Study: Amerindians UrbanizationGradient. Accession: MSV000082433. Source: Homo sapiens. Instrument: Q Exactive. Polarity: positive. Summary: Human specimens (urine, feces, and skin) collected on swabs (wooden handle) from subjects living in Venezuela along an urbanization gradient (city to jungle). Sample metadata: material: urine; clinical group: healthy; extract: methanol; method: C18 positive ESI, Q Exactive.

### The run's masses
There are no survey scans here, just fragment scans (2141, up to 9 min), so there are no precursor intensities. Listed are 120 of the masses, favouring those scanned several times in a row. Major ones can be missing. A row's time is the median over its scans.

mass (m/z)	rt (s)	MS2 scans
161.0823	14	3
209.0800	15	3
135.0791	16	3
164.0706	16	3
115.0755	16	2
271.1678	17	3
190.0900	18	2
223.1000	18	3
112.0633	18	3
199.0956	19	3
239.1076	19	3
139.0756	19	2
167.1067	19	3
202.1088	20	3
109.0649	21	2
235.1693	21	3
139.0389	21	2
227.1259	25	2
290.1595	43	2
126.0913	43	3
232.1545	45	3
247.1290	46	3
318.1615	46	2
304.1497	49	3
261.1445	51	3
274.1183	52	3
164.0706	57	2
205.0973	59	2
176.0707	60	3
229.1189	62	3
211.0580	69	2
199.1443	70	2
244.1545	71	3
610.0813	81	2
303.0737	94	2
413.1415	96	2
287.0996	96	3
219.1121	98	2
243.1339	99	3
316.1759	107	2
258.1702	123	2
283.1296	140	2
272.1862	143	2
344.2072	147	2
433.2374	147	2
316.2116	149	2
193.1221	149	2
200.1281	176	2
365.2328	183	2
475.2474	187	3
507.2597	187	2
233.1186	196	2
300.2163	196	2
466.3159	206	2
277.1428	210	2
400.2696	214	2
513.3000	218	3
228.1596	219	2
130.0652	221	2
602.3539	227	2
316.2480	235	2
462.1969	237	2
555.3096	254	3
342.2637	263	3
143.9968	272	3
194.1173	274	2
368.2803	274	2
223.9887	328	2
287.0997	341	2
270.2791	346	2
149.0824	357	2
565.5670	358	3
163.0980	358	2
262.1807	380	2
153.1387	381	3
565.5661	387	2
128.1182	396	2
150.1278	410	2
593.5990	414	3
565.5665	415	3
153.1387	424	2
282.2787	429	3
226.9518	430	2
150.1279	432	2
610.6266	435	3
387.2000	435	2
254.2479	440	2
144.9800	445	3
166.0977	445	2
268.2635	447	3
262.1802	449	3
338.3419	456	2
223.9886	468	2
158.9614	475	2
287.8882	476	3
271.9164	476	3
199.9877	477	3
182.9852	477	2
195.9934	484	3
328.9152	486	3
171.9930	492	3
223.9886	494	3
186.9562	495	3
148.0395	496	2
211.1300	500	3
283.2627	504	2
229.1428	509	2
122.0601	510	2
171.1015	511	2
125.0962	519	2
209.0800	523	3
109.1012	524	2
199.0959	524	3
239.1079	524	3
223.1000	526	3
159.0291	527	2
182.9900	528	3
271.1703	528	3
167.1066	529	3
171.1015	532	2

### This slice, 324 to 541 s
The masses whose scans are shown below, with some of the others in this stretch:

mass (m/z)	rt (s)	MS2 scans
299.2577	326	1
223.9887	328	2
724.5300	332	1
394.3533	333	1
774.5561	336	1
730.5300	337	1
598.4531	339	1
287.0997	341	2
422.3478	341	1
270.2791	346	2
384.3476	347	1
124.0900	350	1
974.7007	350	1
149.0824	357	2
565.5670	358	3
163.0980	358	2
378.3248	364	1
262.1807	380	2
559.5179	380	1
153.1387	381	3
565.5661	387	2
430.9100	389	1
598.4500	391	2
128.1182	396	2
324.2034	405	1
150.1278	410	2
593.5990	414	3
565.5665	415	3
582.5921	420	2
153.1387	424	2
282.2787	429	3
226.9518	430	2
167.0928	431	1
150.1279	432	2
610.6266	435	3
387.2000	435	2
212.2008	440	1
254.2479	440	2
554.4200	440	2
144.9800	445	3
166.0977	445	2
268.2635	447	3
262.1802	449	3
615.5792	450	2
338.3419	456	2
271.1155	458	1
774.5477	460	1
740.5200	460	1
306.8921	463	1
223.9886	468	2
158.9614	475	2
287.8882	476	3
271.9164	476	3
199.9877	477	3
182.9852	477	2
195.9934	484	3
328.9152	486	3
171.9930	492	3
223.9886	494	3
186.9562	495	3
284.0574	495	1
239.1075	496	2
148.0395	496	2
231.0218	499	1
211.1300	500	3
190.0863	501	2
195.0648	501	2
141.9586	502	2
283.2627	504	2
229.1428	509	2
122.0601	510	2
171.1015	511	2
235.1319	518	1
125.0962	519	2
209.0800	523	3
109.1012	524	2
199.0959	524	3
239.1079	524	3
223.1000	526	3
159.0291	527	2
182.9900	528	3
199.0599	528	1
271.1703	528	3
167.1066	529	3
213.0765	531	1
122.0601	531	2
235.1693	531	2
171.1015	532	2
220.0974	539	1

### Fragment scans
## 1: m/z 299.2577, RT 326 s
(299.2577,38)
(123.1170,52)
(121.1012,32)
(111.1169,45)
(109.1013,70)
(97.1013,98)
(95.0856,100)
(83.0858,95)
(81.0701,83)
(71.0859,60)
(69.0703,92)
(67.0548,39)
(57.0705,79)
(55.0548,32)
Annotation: Composition C18H35O3+; not identified further. Confidence 1.00.

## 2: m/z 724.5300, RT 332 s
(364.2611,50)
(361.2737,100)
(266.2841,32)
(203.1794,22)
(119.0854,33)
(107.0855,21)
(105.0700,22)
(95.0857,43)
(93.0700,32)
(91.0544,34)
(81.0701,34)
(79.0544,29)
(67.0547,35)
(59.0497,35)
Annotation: Composition C41H75NO7P+; not identified further. Confidence 0.90. Class: Glycerophospholipids. A better scan would help confirm this.

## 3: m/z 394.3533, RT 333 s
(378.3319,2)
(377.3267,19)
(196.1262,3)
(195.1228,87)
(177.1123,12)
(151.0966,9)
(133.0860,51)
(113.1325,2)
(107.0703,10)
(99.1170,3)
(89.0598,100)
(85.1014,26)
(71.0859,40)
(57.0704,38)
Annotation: Ion C21H48NO5+, likely [M+NH4]+ of C21H44O5; structure open. Confidence 0.99.

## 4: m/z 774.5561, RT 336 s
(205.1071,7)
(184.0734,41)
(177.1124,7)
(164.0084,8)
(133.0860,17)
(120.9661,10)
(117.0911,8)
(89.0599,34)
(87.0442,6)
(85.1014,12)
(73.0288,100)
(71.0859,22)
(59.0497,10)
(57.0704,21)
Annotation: Fragments with one fitting formula: 89.0599 C4H9O2+, 85.1014 C6H13+, 73.0288 C3H5O2+, 71.0859 C5H11+, 57.0704 C4H9+. Possible markers: 89.0599 (polyethylene glycol unit). No formula scored well. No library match.

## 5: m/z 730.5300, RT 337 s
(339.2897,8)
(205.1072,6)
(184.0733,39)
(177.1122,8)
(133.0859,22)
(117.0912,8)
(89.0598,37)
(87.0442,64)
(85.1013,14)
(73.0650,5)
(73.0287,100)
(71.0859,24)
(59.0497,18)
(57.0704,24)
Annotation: Fragments with one fitting formula: 89.0598 C4H9O2+, 87.0442 C4H7O2+, 73.0287 C3H5O2+, 71.0859 C5H11+, 57.0704 C4H9+. Possible markers: 89.0598 (polyethylene glycol unit). Candidate ion formulas, none certain: C40H76NO8S+ 0.52. Top candidate: [M+H]+ of C40H75NO8S. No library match.

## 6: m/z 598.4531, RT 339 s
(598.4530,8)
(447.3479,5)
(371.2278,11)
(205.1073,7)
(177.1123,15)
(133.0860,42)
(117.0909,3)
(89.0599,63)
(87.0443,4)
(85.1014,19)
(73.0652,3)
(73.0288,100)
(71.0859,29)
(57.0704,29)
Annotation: Ion C30H64NO10+, likely [M+NH4]+ of C30H60O10; structure open. Confidence 0.99.
Possible structures for C30H60O10 [M+NH4]+ (probability): 0.18 CCCCCCCCCCCCCOCCOCCOCCOCCOCCOCCOCCOCCOC=O (in silico); 0.04 CCCCCCCCCCCCCOCCOCCOCCOCCOCCOCCOCCOCCC(=O)O; 0.78 none of these

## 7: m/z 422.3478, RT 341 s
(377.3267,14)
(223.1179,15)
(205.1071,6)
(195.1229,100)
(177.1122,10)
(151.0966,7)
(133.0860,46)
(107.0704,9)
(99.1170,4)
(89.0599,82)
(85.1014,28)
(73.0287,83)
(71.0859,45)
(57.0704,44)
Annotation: Ion C22H48NO6+, likely [M+NH4]+ of C22H44O6; structure open. Confidence 0.94.
Possible structures for C22H44O6 [M+NH4]+ (probability): 0.20 CCCCCCCCCCCCCOCCOCCOCCOCCOC=O (in silico); 0.80 none of these

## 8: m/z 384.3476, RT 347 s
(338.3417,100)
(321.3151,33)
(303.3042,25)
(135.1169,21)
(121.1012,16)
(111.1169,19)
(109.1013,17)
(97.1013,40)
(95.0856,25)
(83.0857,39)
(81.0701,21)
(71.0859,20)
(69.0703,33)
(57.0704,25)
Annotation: Ion C23H46NO3+, likely [M+H]+ of C23H45NO3; structure open. Confidence 0.96.
Possible structures for C23H45NO3 [M+H]+ (probability): 0.14 23-amino-23-oxotricosanoic acid, NC(=O)CCCCCCCCCCCCCCCCCCCCCC(=O)O; 0.86 none of these

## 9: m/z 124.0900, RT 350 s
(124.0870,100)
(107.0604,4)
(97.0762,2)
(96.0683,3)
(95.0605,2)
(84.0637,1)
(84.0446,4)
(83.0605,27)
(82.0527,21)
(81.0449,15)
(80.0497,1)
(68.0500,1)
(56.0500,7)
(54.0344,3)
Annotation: No formula scored well. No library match.

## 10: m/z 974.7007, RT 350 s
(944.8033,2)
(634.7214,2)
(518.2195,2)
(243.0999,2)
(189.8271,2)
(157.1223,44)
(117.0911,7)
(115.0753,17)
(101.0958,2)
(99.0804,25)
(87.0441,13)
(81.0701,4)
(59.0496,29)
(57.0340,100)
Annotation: Fragments with one fitting formula: 87.0441 C4H7O2+, 59.0496 C3H7O+, 57.0340 C3H5O+. No formula scored well. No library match.

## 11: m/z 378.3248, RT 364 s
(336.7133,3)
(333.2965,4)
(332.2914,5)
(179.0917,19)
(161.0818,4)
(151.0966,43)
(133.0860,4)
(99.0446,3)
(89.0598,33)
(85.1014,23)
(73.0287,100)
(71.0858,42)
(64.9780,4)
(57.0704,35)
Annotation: Fragments with one fitting formula: 89.0598 C4H9O2+, 85.1014 C6H13+, 73.0287 C3H5O2+, 71.0858 C5H11+, 57.0704 C4H9+. Possible markers: 89.0598 (polyethylene glycol unit). No formula scored well. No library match.

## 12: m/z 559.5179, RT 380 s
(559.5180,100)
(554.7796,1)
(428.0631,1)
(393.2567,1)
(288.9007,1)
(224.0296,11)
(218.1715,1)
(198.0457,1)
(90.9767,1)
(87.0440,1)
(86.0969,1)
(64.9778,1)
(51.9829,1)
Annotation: Composition C34H68N2NaO2+; not identified further. Another ion of the same compound would help confirm this.

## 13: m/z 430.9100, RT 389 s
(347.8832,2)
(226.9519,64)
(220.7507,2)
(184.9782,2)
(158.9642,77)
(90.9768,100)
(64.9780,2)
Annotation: Reads as salt cluster ion. Confidence 0.80.

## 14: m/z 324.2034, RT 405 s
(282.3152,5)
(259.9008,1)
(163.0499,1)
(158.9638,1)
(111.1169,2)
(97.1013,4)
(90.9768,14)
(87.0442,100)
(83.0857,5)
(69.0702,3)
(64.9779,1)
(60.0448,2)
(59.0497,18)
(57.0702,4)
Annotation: Ion C14H30NO7+, likely [M+NH4]+ of C14H26O7; structure open. Confidence 0.74.

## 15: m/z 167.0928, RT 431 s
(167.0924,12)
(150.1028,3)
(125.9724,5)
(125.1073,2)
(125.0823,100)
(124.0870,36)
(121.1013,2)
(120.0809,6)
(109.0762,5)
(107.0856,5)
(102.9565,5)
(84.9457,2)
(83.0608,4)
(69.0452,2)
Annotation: Mass differences fit C2H2O to 125.0823, HNCO to 124.0870. Ion formula probably C7H11N4O+. Confidence 0.82.
Possible structures for C7H10N4O [M+H]+ (probability): 0.13 CC(=O)Nc1nc(C)nc(C)n1 (in silico); 0.03 CC(=O)Nc1ncc(C)c(N)n1 (in silico); 0.84 none of these

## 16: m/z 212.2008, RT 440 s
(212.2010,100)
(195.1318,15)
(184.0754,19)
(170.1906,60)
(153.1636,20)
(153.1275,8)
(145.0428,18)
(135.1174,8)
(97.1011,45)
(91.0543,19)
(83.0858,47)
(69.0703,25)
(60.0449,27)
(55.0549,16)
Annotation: Mass differences fit C2H2O to 170.1906, C3H9N to 153.1275. Fragments with one fitting formula: 170.1906 C11H24N+, 97.1011 C7H13+, 83.0858 C6H11+, 69.0703 C5H9+, 60.0449 C2H6NO+. Candidate ion formulas, none certain: C13H26NO+ 0.74. Top candidate: [M+H]+ of C13H25NO. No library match.

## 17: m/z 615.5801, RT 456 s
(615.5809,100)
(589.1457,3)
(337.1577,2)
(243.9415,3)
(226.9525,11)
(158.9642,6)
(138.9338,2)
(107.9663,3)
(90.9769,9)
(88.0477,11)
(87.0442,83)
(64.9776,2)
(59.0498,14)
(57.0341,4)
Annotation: Reads as inorganic or metal-containing ion. A better scan would help confirm this. Confidence 0.78.

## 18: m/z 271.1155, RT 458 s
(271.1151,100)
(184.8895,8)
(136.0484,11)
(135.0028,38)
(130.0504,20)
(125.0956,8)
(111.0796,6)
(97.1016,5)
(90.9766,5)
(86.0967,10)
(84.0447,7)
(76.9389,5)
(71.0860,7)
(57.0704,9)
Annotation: Fragments with one fitting formula: 97.1016 C7H13+, 86.0967 C5H12N+, 84.0447 C4H6NO+, 71.0860 C5H11+, 57.0704 C4H9+. Possible markers: 86.0967 (leucine or isoleucine immonium), 84.0447 (glutamate or glutamine fragment). No formula scored well. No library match.

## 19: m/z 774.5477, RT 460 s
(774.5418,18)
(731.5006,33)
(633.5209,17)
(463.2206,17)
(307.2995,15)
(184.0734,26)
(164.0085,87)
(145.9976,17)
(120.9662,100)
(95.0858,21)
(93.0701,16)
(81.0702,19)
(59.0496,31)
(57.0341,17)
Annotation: Fragments with one fitting formula: 95.0858 C7H11+, 93.0701 C7H9+, 81.0702 C6H9+, 59.0496 C3H7O+, 57.0341 C3H5O+. No formula scored well. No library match.

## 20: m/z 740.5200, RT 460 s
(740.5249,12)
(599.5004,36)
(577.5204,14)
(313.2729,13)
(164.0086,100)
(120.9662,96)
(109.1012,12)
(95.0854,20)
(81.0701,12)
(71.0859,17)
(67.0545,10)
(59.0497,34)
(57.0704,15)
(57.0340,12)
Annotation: Mass differences fit C2H8NO4P to 599.5004. Ion C39H76NNaO8P+, likely [M+Na]+ of C39H76NO8P; structure open. Confidence 0.85.

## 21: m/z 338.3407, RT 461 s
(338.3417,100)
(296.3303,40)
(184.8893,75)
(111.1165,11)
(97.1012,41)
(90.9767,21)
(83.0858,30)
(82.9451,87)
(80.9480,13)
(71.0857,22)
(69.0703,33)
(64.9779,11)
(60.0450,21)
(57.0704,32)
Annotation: Mass differences fit C2H2O to 296.3303. Ion C22H44NO+, likely [M+H]+ of C22H43NO; structure open. Confidence 0.72.

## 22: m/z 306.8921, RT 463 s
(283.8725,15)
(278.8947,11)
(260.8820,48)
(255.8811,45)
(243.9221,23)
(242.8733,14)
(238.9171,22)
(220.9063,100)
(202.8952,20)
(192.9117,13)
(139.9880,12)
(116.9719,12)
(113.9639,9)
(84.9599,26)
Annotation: Reads as inorganic or metal-containing ion. Confidence 0.80.

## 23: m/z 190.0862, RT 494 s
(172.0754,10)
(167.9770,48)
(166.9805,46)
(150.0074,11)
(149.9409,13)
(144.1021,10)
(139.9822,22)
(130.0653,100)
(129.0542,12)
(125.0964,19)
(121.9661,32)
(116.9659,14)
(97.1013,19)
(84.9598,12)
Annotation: Mass differences fit C2H4O2 to 130.0653. [M+H]+ of C11H11NO2; probably Indole-3-propionic acid, O=C(O)CCc1c[nH]c2ccccc12 or a near isomer. Much of the strong signal is not assigned to this ion.

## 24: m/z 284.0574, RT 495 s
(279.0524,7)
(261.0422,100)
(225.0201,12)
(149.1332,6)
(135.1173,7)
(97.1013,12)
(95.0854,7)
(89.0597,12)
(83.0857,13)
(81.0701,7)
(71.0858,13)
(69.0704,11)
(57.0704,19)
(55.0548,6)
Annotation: Reads as metal adduct ion. Confidence 0.56.

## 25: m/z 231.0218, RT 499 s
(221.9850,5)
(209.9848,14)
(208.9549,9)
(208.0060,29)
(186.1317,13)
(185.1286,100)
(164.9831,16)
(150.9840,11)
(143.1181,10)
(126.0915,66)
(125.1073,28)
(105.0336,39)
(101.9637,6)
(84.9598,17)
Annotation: No formula scored well. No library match.

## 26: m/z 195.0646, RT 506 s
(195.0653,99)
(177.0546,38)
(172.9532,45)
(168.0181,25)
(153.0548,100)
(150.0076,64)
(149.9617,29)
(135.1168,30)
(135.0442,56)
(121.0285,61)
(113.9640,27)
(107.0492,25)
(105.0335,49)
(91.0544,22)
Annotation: Mass differences fit H2O to 177.0546, C2H2O to 153.0548, C2H7N to 150.0076, C2H4O2 to 135.0442. Fragments with one fitting formula: 153.0548 C8H9O3+, 91.0544 C7H7+. Possible markers: 91.0544 (benzyl or tropylium). No formula scored well. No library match.

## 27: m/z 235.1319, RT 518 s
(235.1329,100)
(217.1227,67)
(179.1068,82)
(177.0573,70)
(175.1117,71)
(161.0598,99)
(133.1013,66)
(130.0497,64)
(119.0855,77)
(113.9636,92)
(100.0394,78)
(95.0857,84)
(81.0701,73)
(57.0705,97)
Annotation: Mass differences fit H2O to 217.1227, C2H4O2 to 175.1117. Fragments with one fitting formula: 133.1013 C10H13+, 119.0855 C9H11+, 95.0857 C7H11+, 81.0701 C6H9+, 57.0705 C4H9+. No formula scored well. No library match.

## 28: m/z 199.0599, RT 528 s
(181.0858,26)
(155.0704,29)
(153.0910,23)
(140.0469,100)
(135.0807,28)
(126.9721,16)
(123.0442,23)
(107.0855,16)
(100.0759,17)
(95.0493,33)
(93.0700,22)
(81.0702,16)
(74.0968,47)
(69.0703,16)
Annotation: Mass differences fit CO2 to 155.0704. [M+H]+ of C9H10O5; a weak lead is Syringic acid, COc1cc(C(=O)O)cc(OC)c1O or something close to it. Confidence 0.52. Class: Benzene and substituted derivatives.
Possible structures for C9H10O5 [M+H]+ (probability): 0.21 Syringic acid, COc1cc(C(=O)O)cc(OC)c1O; 0.11 3-Hydroxy-4,5-dimethoxybenzoic acid, COc1cc(C(=O)O)cc(O)c1OC; 0.68 none of these

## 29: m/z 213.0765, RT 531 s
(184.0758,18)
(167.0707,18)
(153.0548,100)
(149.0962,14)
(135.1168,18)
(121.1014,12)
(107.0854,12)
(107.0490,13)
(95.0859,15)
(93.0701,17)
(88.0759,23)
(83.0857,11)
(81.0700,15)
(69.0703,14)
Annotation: Mass differences fit CH2O2 to 167.0707, C2H4O2 to 153.0548. Ion C10H13O5+, likely [M+H]+ of C10H12O5; structure open. A better scan would help confirm this. Confidence 0.74.

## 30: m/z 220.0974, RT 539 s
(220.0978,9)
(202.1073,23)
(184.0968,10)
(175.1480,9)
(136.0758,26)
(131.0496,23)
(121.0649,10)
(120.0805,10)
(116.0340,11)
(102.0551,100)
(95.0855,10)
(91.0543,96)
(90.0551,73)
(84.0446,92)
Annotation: Mass differences fit C5H7NO3 to 91.0543. Ion formula probably C12H14NO3+. Confidence 0.85.

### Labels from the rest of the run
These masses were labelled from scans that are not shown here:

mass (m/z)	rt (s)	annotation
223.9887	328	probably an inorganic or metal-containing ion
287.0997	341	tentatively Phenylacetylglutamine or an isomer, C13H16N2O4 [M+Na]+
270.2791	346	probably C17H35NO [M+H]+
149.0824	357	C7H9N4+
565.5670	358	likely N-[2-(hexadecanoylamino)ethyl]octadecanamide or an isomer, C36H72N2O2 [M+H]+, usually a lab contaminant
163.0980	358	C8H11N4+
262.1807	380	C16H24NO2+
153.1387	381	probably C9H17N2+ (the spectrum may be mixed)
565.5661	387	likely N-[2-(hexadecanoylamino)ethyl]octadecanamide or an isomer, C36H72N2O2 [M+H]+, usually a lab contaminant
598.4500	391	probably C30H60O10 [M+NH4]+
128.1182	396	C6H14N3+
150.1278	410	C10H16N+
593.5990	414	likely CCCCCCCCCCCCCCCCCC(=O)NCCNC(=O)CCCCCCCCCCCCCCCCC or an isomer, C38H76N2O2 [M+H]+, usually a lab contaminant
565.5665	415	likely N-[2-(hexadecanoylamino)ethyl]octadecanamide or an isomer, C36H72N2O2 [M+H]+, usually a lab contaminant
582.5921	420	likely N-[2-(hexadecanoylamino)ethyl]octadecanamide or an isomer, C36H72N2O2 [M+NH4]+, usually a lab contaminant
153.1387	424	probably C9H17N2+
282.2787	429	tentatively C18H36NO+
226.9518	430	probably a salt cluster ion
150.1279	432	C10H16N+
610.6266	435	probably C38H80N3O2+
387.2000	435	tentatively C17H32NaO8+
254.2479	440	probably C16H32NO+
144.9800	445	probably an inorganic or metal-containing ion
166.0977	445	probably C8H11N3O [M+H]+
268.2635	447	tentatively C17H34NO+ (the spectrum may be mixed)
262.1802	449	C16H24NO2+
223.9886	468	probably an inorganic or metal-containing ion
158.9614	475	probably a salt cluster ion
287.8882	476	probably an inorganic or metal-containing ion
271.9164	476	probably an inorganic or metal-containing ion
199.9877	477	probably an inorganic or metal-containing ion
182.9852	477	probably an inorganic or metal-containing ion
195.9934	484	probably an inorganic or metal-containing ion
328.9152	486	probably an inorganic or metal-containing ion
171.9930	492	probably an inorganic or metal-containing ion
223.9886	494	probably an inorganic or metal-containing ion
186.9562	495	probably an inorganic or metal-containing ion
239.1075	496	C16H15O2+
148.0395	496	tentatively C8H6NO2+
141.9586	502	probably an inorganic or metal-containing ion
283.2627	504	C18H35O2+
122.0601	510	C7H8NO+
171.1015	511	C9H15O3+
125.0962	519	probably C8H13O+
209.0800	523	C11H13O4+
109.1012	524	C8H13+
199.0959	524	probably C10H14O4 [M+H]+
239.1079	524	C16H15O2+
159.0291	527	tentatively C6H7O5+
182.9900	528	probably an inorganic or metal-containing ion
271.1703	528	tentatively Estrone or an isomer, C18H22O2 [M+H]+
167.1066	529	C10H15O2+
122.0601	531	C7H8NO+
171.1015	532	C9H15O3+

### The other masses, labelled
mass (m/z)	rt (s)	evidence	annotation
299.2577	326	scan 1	C18H35O3+
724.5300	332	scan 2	probably C41H75NO7P+
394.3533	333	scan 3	probably C21H44O5 [M+NH4]+
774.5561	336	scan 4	no label
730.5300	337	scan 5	no label
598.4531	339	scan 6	probably C30H60O10 [M+NH4]+
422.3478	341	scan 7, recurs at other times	probably C22H44O6 [M+NH4]+ (perhaps background, or a peak's tail)
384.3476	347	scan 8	probably C23H45NO3 [M+H]+
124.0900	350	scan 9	no label
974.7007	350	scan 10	no label
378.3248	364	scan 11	no label
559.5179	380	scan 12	probably C34H68N2NaO2+
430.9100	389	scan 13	probably a salt cluster ion
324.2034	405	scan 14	probably C14H26O7 [M+NH4]+
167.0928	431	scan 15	tentatively C7H11N4O+
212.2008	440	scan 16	no label
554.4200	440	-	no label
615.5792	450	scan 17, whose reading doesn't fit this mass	no label
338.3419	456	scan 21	probably C22H43NO [M+H]+
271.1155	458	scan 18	no label
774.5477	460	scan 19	no label
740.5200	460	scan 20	probably C39H76NO8P [M+Na]+
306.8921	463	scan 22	probably an inorganic or metal-containing ion
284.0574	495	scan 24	probably a metal adduct ion
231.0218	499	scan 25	no label
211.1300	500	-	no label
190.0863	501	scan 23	likely Indole-3-propionic acid or an isomer, C11H11NO2 [M+H]+ (the spectrum may be mixed)
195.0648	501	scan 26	no label
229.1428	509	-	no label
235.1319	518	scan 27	no label
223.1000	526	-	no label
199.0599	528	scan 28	tentatively Syringic acid or an isomer, C9H10O5 [M+H]+
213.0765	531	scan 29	probably C10H12O5 [M+H]+
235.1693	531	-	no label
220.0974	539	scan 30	tentatively C12H14NO3+